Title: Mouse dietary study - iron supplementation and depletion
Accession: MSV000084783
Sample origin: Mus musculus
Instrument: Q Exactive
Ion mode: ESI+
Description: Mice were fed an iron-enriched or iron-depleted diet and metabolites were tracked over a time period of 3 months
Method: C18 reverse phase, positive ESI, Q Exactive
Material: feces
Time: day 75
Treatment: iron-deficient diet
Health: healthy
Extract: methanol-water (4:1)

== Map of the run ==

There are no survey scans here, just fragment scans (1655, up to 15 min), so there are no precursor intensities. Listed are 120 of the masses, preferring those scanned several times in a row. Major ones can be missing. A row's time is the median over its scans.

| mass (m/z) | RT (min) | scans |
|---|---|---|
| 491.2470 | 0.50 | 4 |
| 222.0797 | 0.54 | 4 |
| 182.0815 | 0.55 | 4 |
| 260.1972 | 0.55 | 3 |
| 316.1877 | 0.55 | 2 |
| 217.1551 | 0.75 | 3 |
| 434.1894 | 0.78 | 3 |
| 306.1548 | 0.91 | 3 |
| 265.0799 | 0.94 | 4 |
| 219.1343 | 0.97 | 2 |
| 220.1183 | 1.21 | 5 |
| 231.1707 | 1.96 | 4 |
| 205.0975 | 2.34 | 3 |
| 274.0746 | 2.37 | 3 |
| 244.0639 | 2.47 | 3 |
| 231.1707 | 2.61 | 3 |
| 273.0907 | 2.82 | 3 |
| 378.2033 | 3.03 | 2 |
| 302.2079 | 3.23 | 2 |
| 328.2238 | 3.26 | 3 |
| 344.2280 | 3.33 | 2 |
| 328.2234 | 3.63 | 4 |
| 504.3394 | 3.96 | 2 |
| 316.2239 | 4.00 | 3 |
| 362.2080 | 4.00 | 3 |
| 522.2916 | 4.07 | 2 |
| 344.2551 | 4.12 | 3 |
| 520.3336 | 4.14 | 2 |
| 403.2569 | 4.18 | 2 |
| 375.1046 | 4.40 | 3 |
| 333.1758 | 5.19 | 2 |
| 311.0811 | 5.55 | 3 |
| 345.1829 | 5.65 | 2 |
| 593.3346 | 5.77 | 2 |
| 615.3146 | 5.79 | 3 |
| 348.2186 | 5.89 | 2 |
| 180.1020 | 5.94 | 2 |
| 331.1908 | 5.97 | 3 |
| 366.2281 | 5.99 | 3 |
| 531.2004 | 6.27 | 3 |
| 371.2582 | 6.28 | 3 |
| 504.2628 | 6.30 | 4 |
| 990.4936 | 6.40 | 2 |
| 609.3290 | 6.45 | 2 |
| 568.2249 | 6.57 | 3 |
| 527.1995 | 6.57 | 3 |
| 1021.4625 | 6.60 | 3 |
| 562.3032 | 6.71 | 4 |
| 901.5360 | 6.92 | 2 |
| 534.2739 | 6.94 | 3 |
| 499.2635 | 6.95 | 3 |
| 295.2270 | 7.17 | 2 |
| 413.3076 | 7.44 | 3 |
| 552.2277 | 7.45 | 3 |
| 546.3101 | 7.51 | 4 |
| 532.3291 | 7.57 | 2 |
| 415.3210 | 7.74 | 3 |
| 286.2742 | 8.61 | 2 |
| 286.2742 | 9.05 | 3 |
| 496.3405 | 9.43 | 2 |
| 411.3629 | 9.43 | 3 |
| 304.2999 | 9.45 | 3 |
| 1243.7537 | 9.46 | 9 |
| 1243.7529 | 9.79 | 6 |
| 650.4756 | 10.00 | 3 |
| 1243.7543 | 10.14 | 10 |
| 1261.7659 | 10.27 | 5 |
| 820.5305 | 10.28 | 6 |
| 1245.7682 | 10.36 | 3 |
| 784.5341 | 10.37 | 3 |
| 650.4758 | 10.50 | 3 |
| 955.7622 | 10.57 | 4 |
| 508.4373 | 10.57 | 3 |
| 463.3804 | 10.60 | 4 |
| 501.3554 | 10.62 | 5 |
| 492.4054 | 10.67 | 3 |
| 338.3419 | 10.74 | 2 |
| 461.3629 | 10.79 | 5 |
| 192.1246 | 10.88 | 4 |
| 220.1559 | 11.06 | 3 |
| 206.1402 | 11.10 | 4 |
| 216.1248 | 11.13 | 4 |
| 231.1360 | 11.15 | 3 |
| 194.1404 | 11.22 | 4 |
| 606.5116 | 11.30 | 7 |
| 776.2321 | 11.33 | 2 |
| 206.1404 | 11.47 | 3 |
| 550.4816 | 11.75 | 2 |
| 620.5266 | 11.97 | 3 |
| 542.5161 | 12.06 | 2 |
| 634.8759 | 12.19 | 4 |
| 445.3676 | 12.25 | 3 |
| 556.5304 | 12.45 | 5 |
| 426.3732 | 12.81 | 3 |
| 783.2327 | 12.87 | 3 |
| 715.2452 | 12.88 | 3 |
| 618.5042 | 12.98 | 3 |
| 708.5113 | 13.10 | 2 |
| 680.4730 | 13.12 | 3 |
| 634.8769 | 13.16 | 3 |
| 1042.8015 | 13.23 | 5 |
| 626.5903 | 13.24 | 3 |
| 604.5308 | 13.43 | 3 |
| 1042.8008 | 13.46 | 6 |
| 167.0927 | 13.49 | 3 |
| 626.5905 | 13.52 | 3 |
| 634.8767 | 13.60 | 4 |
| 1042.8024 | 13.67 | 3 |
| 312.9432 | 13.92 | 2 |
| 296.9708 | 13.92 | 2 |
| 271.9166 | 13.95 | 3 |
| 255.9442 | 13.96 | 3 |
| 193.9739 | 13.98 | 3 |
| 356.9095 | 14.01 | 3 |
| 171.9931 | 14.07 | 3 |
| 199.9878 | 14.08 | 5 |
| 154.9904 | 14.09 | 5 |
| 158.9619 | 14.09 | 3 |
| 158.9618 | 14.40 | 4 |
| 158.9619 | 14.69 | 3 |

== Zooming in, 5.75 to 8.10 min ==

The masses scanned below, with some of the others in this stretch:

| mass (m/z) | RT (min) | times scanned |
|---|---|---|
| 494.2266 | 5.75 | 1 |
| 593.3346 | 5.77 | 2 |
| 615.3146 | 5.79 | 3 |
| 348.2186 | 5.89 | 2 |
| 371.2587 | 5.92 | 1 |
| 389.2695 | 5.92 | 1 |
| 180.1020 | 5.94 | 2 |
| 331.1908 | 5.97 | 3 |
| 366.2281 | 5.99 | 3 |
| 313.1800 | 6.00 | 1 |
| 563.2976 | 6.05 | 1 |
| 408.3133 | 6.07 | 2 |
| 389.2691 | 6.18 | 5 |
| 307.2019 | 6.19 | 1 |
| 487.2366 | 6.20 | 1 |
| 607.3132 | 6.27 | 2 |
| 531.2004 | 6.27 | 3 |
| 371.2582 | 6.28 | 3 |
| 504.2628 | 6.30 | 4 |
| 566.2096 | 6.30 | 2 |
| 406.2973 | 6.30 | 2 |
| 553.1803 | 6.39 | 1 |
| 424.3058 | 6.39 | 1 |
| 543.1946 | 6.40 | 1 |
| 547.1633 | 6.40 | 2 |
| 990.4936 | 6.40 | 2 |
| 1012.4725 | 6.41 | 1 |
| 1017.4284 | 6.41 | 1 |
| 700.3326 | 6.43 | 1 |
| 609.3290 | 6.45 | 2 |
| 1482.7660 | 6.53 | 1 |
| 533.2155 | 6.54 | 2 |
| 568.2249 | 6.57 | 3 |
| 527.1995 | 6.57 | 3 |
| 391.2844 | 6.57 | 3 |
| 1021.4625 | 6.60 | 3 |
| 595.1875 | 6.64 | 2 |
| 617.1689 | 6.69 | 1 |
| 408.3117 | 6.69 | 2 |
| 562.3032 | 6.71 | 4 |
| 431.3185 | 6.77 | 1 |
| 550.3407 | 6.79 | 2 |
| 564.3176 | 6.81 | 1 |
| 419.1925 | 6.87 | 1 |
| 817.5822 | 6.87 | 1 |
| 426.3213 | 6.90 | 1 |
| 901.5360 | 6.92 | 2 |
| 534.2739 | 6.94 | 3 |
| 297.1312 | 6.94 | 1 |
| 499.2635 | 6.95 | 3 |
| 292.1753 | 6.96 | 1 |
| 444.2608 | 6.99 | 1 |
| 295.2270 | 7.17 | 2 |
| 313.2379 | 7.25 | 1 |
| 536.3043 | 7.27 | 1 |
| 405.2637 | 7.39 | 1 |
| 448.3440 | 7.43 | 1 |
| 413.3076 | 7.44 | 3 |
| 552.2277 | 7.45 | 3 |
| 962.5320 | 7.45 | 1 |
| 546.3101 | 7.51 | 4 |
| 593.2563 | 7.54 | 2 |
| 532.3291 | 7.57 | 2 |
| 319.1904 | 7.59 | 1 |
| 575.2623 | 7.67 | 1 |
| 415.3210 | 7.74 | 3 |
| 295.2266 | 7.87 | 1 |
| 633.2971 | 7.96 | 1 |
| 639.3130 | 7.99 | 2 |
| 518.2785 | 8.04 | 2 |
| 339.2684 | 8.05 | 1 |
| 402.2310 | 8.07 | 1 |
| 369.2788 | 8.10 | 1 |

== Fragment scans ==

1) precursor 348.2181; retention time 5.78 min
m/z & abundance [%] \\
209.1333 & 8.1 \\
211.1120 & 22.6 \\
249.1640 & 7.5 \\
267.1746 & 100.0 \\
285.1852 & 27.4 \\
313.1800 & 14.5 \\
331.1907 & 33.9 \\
Likely formula C20H26O4 ([M+NH4]+, ion C20H30NO4+).
Possible structures for C20H26O4 [M+NH4]+ (probability):
  C=C(CO)c1ccc2c(c1)C(O)CC1C(C)(C(=O)O)CCCC21C: 7%
  15-Hydroxy-7-oxodehydroabietic acid, CC(C)(O)c1ccc2c(c1)C(=O)CC1C(C)(C(=O)O)CCCC21C: 3%
  something else: 90%

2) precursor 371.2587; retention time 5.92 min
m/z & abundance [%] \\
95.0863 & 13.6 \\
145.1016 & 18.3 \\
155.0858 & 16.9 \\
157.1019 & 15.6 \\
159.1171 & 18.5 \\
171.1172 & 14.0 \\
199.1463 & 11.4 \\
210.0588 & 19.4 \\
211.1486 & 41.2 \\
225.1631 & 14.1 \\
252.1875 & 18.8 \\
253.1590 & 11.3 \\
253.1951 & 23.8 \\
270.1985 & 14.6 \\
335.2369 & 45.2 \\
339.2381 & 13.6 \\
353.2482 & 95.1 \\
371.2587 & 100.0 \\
The ion is C24H35O3+. Likely class: Steroids and steroid derivatives.

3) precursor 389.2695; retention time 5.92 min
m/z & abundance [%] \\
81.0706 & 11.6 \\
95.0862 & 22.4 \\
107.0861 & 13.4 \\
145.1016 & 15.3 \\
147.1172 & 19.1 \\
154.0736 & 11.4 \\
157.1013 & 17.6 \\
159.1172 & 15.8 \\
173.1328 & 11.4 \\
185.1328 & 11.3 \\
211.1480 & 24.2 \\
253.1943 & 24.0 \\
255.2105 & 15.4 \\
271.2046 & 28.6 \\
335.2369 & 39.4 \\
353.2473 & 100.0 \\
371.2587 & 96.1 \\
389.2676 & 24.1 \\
The ion is C24H37O4+. Likely class: Steroids and steroid derivatives.

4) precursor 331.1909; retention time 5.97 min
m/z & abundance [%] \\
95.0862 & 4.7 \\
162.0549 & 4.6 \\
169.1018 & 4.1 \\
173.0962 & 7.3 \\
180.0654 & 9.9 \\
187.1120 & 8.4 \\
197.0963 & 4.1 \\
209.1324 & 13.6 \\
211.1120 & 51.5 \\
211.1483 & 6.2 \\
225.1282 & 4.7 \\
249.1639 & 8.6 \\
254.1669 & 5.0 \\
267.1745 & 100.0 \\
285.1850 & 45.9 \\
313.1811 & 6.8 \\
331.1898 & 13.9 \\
Comes out with scan 1, and together they fit one molecule, C20H26O4, as [M+NH4]+ there and [M+H]+ here. So this ion is probably C20H27O4+.

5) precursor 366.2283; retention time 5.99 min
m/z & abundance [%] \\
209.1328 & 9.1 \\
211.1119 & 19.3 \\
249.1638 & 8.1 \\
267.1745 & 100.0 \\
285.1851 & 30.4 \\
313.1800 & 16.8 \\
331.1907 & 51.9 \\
Likely formula C20H28O5 ([M+NH4]+, ion C20H32NO5+). Likely class: Prenol lipids.

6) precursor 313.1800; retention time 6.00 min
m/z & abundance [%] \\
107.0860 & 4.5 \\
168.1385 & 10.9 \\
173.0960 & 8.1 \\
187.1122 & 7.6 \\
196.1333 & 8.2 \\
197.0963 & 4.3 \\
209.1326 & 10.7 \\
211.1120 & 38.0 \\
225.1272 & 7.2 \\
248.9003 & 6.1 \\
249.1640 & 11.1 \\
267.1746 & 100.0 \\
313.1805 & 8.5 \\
Comes out with scan 5, and together they fit one molecule, C20H28O5, as [M+NH4]+ there and [M+H-2H2O]+ here. The ion is then C20H25O3+.

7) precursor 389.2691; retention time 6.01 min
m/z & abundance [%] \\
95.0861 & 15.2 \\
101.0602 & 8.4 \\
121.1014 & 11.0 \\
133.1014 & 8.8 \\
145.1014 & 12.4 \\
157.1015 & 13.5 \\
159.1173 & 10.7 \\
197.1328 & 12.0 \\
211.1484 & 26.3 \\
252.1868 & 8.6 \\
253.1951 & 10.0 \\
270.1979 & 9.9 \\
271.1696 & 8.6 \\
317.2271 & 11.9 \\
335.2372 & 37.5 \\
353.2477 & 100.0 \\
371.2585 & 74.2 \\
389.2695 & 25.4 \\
The ion is C24H37O4+. Likely class: Steroids and steroid derivatives.

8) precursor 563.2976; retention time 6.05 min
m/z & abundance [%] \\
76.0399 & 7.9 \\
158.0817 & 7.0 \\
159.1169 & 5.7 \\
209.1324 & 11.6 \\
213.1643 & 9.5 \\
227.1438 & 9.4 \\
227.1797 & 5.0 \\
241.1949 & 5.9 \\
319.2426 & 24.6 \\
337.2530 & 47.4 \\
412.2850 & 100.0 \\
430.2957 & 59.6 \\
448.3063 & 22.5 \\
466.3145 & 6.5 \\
Tentatively CC(CCC(=O)NCC(=O)O)C1CCC2C3C(O)CC4CC(OS(=O)(=O)O)CCC4(C)C3CC(O)C12C or a related isomer (C26H43NO9S, [M+NH4]+). Likely class: Steroids and steroid derivatives.
Possible structures for C26H43NO9S [M+NH4]+ (probability):
  CC(CCC(=O)NCC(=O)O)C1CCC2C3C(O)CC4CC(OS(=O)(=O)O)CCC4(C)C3CC(O)C12C: 27%
  CC(CCC(=O)NCC(=O)O)C1CCC2C3C(OS(=O)(=O)O)CC4CC(O)CCC4(C)C3CC(O)C12C: 8%
  something else: 65%

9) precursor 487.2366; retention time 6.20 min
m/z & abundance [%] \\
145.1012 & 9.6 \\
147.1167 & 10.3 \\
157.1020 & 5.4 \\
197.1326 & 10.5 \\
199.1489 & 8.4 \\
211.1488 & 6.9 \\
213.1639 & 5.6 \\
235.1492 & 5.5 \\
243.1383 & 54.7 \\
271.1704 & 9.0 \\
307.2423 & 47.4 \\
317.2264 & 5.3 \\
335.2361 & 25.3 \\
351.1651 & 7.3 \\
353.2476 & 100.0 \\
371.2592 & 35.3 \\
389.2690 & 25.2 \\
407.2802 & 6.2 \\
Likely formula C24H38O8S ([M+H]+, ion C24H39O8S+).

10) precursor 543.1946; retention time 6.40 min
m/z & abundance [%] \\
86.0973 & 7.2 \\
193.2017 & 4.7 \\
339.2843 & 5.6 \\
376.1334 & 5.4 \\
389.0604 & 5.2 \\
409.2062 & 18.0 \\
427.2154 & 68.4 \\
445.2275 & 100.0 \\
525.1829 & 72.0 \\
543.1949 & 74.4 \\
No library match. Candidate ion formulas, none certain: C23H35N4O7S2+, score 0.16. Fragments with one fitting formula: 86.0973 C5H12N+.

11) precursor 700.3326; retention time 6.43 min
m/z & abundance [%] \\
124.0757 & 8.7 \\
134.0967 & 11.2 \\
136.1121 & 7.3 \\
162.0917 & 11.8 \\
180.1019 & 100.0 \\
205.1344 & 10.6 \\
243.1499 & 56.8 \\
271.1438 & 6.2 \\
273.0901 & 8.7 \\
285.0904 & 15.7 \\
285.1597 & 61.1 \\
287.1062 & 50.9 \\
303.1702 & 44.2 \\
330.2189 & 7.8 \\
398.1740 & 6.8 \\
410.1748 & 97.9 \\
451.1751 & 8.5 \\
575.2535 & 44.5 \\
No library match. Formula: undetermined. Fragments with one fitting formula: 136.1121 C9H14N+, 134.0967 C9H12N+.

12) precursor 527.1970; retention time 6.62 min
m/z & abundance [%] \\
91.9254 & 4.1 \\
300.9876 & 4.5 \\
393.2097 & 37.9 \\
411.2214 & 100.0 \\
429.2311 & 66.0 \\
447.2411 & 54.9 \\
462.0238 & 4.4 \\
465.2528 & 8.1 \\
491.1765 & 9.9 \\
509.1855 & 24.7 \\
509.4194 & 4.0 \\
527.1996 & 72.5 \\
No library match. Candidate ion formulas, none certain: C26H31N4O6S+, score 0.11. Precursor loses H2O to 509.1855, SO3 to 447.2411.

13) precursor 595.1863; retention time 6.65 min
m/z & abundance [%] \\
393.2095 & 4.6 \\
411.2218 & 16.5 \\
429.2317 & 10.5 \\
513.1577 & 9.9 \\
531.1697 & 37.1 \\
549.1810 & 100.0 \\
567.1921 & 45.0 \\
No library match. Formula: undetermined. Precursor loses CO to 567.1921, CH2O2 to 549.1810, CH2O2 + H2O to 531.1697.

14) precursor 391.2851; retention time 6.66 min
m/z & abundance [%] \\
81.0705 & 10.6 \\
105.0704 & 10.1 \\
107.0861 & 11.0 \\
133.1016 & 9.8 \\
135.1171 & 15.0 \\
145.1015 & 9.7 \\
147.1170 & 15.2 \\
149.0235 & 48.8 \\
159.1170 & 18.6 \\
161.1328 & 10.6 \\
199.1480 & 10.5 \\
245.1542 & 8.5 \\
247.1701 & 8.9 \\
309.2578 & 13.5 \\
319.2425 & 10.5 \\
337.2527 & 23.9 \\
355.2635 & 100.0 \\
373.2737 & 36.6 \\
[M+H]+ of C24H38O4; probably 12-Ketolithocholic acid, CC(CCC(=O)O)C1CCC2C3CCC4CC(O)CCC4(C)C3CC(=O)C12C or a near isomer. Likely class: Steroids and steroid derivatives.
Possible structures for C24H38O4 [M+H]+ (probability):
  12-Ketolithocholic acid, CC(CCC(=O)O)C1CCC2C3CCC4CC(O)CCC4(C)C3CC(=O)C12C: 28%
  3beta-Hydroxy-11-oxo-5beta-cholan-24-oic Acid, CC(CCC(=O)O)C1CCC2C3CCC4CC(O)CCC4(C)C3C(=O)CC12C: 12%
  3alpha,7beta-Dihydroxy-5beta-chol-22-en-24-oic Acid, CC(C=CC(=O)O)C1CCC2C3C(O)CC4CC(O)CCC4(C)C3CCC12C: 6%
  7beta-Hydroxy-12-oxo-5beta-cholan-24-oic Acid, CC(CCC(=O)O)C1CCC2C3C(O)CC4CCCCC4(C)C3CC(=O)C12C: 5%
  something else: 49%

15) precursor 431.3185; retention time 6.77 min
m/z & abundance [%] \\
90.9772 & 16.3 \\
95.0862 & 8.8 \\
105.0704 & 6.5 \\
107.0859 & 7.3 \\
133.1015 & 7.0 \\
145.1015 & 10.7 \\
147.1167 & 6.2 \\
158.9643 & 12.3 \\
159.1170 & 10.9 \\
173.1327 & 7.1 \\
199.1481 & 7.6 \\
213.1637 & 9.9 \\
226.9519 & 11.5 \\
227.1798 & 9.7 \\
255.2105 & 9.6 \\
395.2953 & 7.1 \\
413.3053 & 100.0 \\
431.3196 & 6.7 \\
Precursor ion composition C27H43O4+; no structure assigned.

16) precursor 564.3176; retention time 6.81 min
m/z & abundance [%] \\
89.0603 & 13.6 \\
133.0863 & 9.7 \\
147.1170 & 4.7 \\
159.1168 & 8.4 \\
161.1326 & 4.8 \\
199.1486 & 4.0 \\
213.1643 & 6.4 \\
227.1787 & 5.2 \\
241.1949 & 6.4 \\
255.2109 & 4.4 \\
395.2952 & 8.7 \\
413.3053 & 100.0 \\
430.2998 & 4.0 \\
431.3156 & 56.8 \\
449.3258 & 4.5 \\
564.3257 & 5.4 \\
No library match. Candidate ion formulas, none certain: C30H46NO9+, score 0.78. Fragments with one fitting formula: 159.1168 C12H15+, 133.0863 C6H13O3+, 89.0603 C4H9O2+.

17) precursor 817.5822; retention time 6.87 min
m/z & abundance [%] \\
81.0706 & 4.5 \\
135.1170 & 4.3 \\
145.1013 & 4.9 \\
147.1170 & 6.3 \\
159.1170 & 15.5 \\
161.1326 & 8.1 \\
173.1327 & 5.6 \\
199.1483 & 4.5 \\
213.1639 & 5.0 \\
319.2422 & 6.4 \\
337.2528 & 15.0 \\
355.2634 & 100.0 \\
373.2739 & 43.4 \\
The ion is C48H81O10+. Likely class: Steroids and steroid derivatives.

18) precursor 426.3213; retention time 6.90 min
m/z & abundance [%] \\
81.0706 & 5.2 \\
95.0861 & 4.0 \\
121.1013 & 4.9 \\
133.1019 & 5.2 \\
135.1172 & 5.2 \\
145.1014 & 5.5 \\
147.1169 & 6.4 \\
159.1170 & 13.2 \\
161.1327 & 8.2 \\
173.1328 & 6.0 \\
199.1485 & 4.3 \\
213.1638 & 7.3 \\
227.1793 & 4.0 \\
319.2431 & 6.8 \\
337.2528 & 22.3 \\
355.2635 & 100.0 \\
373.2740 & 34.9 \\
[M+NH4]+ of C24H40O5, probably Muricholic acid, CC(CCC(=O)O)C1CCC2C3C(O)C(O)C4CC(O)CCC4(C)C3CCC12C. Likely class: Steroids and steroid derivatives.
Possible structures for C24H40O5 [M+NH4]+ (probability):
  Muricholic acid, CC(CCC(=O)O)C1CCC2C3C(O)C(O)C4CC(O)CCC4(C)C3CCC12C: 73%
  CC(CCC(=O)O)C1CCC2C3C(O)CC4CC(O)CCC4(C)C3C(O)CC12C: 5%
  something else: 22%

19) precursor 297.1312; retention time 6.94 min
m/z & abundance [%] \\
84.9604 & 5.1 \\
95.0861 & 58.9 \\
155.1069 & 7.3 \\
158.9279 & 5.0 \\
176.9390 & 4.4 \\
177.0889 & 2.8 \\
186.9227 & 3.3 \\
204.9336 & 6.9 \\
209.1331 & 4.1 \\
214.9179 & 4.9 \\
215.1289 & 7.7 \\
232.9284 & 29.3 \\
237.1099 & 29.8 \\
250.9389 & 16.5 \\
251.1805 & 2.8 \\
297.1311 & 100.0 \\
Likely formula C13H22O6 ([M+Na]+, ion C13H22NaO6+). Likely class: Carboxylic acids and derivatives.
Possible structures for C13H22O6 [M+Na]+ (probability):
  2,2-bis(acetyloxymethyl)pentyl acetate, CCCC(COC(C)=O)(COC(C)=O)COC(C)=O: 14%
  4,7-diacetyloxyheptyl acetate, CC(=O)OCCCC(CCCOC(C)=O)OC(C)=O: 6%
  (3,5-diacetyloxy-2,4-dimethylpentyl) acetate, CC(=O)OCC(C)C(OC(C)=O)C(C)COC(C)=O: 6%
  CCCCC(OC(C)=O)C(COC(C)=O)OC(C)=O (in silico): 6%
  something else: 68%

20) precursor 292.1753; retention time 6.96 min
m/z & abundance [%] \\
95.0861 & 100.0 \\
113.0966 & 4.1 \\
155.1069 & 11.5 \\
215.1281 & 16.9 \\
Elutes with scan 19, and together they fit one molecule, C13H22O6, as [M+Na]+ there and [M+NH4]+ here. That would make the ion C13H26NO6+.

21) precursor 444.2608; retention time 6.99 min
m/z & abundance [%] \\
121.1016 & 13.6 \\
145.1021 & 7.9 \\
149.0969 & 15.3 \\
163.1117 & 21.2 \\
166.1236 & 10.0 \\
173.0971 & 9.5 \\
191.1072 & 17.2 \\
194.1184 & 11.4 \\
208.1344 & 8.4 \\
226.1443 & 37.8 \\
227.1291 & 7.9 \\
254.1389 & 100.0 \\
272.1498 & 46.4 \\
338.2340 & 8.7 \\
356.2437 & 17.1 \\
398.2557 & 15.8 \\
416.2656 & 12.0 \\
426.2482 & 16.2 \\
Likely formula C22H37NO8 ([M+H]+, ion C22H38NO8+).

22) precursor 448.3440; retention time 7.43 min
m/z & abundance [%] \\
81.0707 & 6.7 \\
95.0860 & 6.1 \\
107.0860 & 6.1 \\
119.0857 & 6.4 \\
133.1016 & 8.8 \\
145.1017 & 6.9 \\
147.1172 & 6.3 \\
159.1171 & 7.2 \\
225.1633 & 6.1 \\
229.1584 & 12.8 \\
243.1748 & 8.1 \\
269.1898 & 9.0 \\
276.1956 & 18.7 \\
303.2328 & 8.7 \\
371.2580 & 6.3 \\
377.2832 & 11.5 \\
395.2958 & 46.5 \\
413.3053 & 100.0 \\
Tentatively CC(CCCC(C)C1CCC2C3C(O)CC4=CC(=O)CCC4(C)C3CCC12C)C(=O)O or a related isomer (C27H42O4, [M+NH4]+). Likely class: Steroids and steroid derivatives.
Possible structures for C27H42O4 [M+NH4]+ (probability):
  CC(CCCC(C)C1CCC2C3C(O)CC4=CC(=O)CCC4(C)C3CCC12C)C(=O)O: 26%
  something else: 74%

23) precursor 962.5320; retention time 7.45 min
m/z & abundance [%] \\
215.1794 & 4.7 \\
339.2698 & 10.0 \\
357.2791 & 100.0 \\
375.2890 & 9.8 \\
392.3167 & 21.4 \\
Tentatively CC(CCC(=O)O)C1CCC2C3CCC4CC(OS(=O)(=O)O)CCC4(C)C3CC(O)C12C or a related isomer (C24H40O7S, [2M+NH4]+). Another ion of the same compound would help confirm this.

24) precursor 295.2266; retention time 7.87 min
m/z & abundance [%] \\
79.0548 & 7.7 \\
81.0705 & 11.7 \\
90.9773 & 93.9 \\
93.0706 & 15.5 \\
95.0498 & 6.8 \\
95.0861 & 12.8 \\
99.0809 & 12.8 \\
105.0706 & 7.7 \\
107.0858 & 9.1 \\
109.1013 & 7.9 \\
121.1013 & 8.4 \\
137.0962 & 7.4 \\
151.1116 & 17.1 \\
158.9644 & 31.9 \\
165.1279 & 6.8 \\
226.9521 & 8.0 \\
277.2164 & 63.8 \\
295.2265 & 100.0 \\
Likely formula C18H30O3 ([M+H]+, ion C18H31O3+).

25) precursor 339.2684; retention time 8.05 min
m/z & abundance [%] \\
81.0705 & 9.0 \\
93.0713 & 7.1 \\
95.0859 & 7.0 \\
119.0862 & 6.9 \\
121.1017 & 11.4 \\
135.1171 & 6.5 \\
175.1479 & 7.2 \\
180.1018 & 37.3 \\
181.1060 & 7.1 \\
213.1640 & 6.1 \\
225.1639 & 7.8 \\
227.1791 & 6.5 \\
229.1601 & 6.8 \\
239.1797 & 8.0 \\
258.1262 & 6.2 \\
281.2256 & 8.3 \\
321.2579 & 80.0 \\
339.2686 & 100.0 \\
Ion formula probably C24H35O+.
Possible structures for C24H34O [M+H]+ (probability):
  CC12CCC3C(CCC4CC(=C5C=CC=C5)CCC43C)C1CCC2O: 28%
  something else: 72%

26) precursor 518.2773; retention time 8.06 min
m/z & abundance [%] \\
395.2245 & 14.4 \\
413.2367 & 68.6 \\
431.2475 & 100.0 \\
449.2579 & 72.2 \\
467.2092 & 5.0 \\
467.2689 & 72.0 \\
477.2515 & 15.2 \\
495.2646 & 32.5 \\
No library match. Candidate ion formulas, none certain: C25H44NO8S+, score 0.13.

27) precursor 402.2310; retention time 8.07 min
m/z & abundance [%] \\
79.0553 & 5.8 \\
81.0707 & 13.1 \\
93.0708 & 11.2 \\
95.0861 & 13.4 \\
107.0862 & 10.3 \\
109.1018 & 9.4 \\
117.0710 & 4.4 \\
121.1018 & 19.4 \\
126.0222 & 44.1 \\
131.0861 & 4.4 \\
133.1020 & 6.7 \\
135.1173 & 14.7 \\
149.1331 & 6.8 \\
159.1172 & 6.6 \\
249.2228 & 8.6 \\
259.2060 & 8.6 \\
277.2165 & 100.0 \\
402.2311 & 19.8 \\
A weak lead: FA 18:3;O amide of taurine, C20H35NO5S, [M+H]+.

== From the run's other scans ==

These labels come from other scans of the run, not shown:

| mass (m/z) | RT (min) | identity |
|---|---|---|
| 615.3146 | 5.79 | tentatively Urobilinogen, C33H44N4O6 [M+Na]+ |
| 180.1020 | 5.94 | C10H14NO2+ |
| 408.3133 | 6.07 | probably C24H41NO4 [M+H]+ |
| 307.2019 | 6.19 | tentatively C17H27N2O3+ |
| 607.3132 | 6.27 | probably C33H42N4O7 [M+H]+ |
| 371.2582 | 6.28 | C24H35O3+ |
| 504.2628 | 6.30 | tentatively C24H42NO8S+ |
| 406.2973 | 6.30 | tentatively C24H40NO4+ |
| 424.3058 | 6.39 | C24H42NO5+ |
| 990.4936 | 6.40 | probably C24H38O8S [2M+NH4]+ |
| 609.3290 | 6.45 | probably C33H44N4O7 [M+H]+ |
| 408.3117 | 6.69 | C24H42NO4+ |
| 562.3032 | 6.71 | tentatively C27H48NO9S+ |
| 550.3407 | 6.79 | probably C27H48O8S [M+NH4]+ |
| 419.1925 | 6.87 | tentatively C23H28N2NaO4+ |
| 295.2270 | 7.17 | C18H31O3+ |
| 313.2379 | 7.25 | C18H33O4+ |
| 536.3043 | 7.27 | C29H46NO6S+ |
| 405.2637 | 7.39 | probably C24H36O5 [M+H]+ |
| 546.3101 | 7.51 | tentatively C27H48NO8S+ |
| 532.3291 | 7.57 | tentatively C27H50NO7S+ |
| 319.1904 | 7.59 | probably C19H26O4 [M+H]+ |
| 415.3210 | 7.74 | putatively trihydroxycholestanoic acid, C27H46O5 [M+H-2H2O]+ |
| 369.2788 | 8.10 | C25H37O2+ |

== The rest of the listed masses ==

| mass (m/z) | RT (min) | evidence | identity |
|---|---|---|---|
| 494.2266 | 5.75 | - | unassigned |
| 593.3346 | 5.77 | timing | probably [M+H]+ of the molecule that gives 615.3146 (tentatively Urobilinogen) |
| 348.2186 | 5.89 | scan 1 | probably C20H26O4 [M+NH4]+ |
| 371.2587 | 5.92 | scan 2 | C24H35O3+ |
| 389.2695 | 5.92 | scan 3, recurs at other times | C24H37O4+ (perhaps background, or a peak's tail) |
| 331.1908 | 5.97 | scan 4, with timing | probably [M+H]+ of the molecule that gives 348.2186 (C20H26O4) |
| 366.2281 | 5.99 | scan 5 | probably C20H28O5 [M+NH4]+ |
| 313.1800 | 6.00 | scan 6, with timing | probably [M+H-2H2O]+ of the molecule that gives 366.2281 (C20H28O5) |
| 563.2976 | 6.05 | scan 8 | tentatively CC(CCC(=O)NCC(=O)O)C1CCC2C3C(O)CC4CC(OS(=O)(=O)O)CCC4(C)C3CC(O)C12C or an isomer, C26H43NO9S [M+NH4]+ |
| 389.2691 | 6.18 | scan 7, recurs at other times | C24H37O4+ (perhaps background, or a peak's tail) |
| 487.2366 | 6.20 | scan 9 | probably C24H38O8S [M+H]+ |
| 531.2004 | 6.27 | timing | probably [M+2Na-H]+ of the molecule that gives 487.2366 (C24H38O8S) |
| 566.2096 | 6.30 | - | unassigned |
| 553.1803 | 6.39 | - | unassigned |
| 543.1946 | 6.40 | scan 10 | unassigned |
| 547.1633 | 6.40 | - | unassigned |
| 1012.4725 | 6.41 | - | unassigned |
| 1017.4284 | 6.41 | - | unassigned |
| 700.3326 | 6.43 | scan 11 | unassigned |
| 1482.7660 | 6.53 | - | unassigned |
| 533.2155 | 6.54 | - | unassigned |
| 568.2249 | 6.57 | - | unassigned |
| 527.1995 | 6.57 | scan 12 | unassigned |
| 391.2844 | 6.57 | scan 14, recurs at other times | likely 12-Ketolithocholic acid or an isomer, C24H38O4 [M+H]+ (perhaps background, or a peak's tail) |
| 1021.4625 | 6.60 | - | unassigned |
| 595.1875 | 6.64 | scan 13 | unassigned |
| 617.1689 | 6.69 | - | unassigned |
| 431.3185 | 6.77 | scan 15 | C27H43O4+ |
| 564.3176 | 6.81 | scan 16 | unassigned |
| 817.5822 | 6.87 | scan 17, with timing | probably [2M+H]+ of the molecule that gives 426.3213 (likely Muricholic acid) |
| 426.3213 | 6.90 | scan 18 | likely Muricholic acid, C24H40O5 [M+NH4]+ |
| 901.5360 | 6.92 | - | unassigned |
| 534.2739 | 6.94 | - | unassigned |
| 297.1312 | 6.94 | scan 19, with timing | probably [M+Na]+ of the molecule that gives 292.1753 (C13H22O6) |
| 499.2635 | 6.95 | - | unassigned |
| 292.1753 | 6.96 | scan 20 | probably C13H22O6 [M+NH4]+ |
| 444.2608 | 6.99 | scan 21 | probably C22H37NO8 [M+H]+ |
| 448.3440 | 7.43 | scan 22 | tentatively CC(CCCC(C)C1CCC2C3C(O)CC4=CC(=O)CCC4(C)C3CCC12C)C(=O)O or an isomer, C27H42O4 [M+NH4]+ |
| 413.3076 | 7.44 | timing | probably [M+H-H2O]+ of the molecule that gives 448.3440 (C27H42O4) |
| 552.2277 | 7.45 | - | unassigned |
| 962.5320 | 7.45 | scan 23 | tentatively CC(CCC(=O)O)C1CCC2C3CCC4CC(OS(=O)(=O)O)CCC4(C)C3CC(O)C12C or an isomer, C24H40O7S [2M+NH4]+ |
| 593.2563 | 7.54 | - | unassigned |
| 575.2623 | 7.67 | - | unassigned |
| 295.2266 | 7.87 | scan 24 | probably C18H30O3 [M+H]+ |
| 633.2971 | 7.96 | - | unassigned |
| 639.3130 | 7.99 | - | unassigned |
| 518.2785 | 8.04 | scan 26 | unassigned |
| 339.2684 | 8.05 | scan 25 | tentatively C24H35O+ |
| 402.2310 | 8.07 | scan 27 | tentatively FA 18:3;O amide of taurine, C20H35NO5S [M+H]+ |

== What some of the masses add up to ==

- At 5.79 min, 2 masses probably come from one molecule, tentatively Urobilinogen (C33H44N4O6): 615.3146 [M+Na]+ and 593.3346 [M+H]+.
- At 5.89 min, 2 masses probably come from one molecule, C20H26O4: 348.2186 [M+NH4]+ and 331.1908 [M+H]+.
- At 5.99 min, 2 masses probably come from one molecule, C20H28O5: 366.2281 [M+NH4]+ and 313.1800 [M+H-2H2O]+.
- At 6.20 min, 2 masses probably come from one molecule, C24H38O8S: 487.2366 [M+H]+ and 531.2004 [M+2Na-H]+.
- At 6.90 min, 2 masses probably come from one molecule, likely Muricholic acid (C24H40O5): 426.3213 [M+NH4]+ and 817.5822 [2M+H]+.
- At 6.96 min, 2 masses probably come from one molecule, C13H22O6: 292.1753 [M+NH4]+ and 297.1312 [M+Na]+.
- At 7.43 min, 2 masses probably come from one molecule, tentatively CC(CCCC(C)C1CCC2C3C(O)CC4=CC(=O)CCC4(C)C3CCC12C)C(=O)O or an isomer (C27H42O4): 448.3440 [M+NH4]+ and 413.3076 [M+H-H2O]+.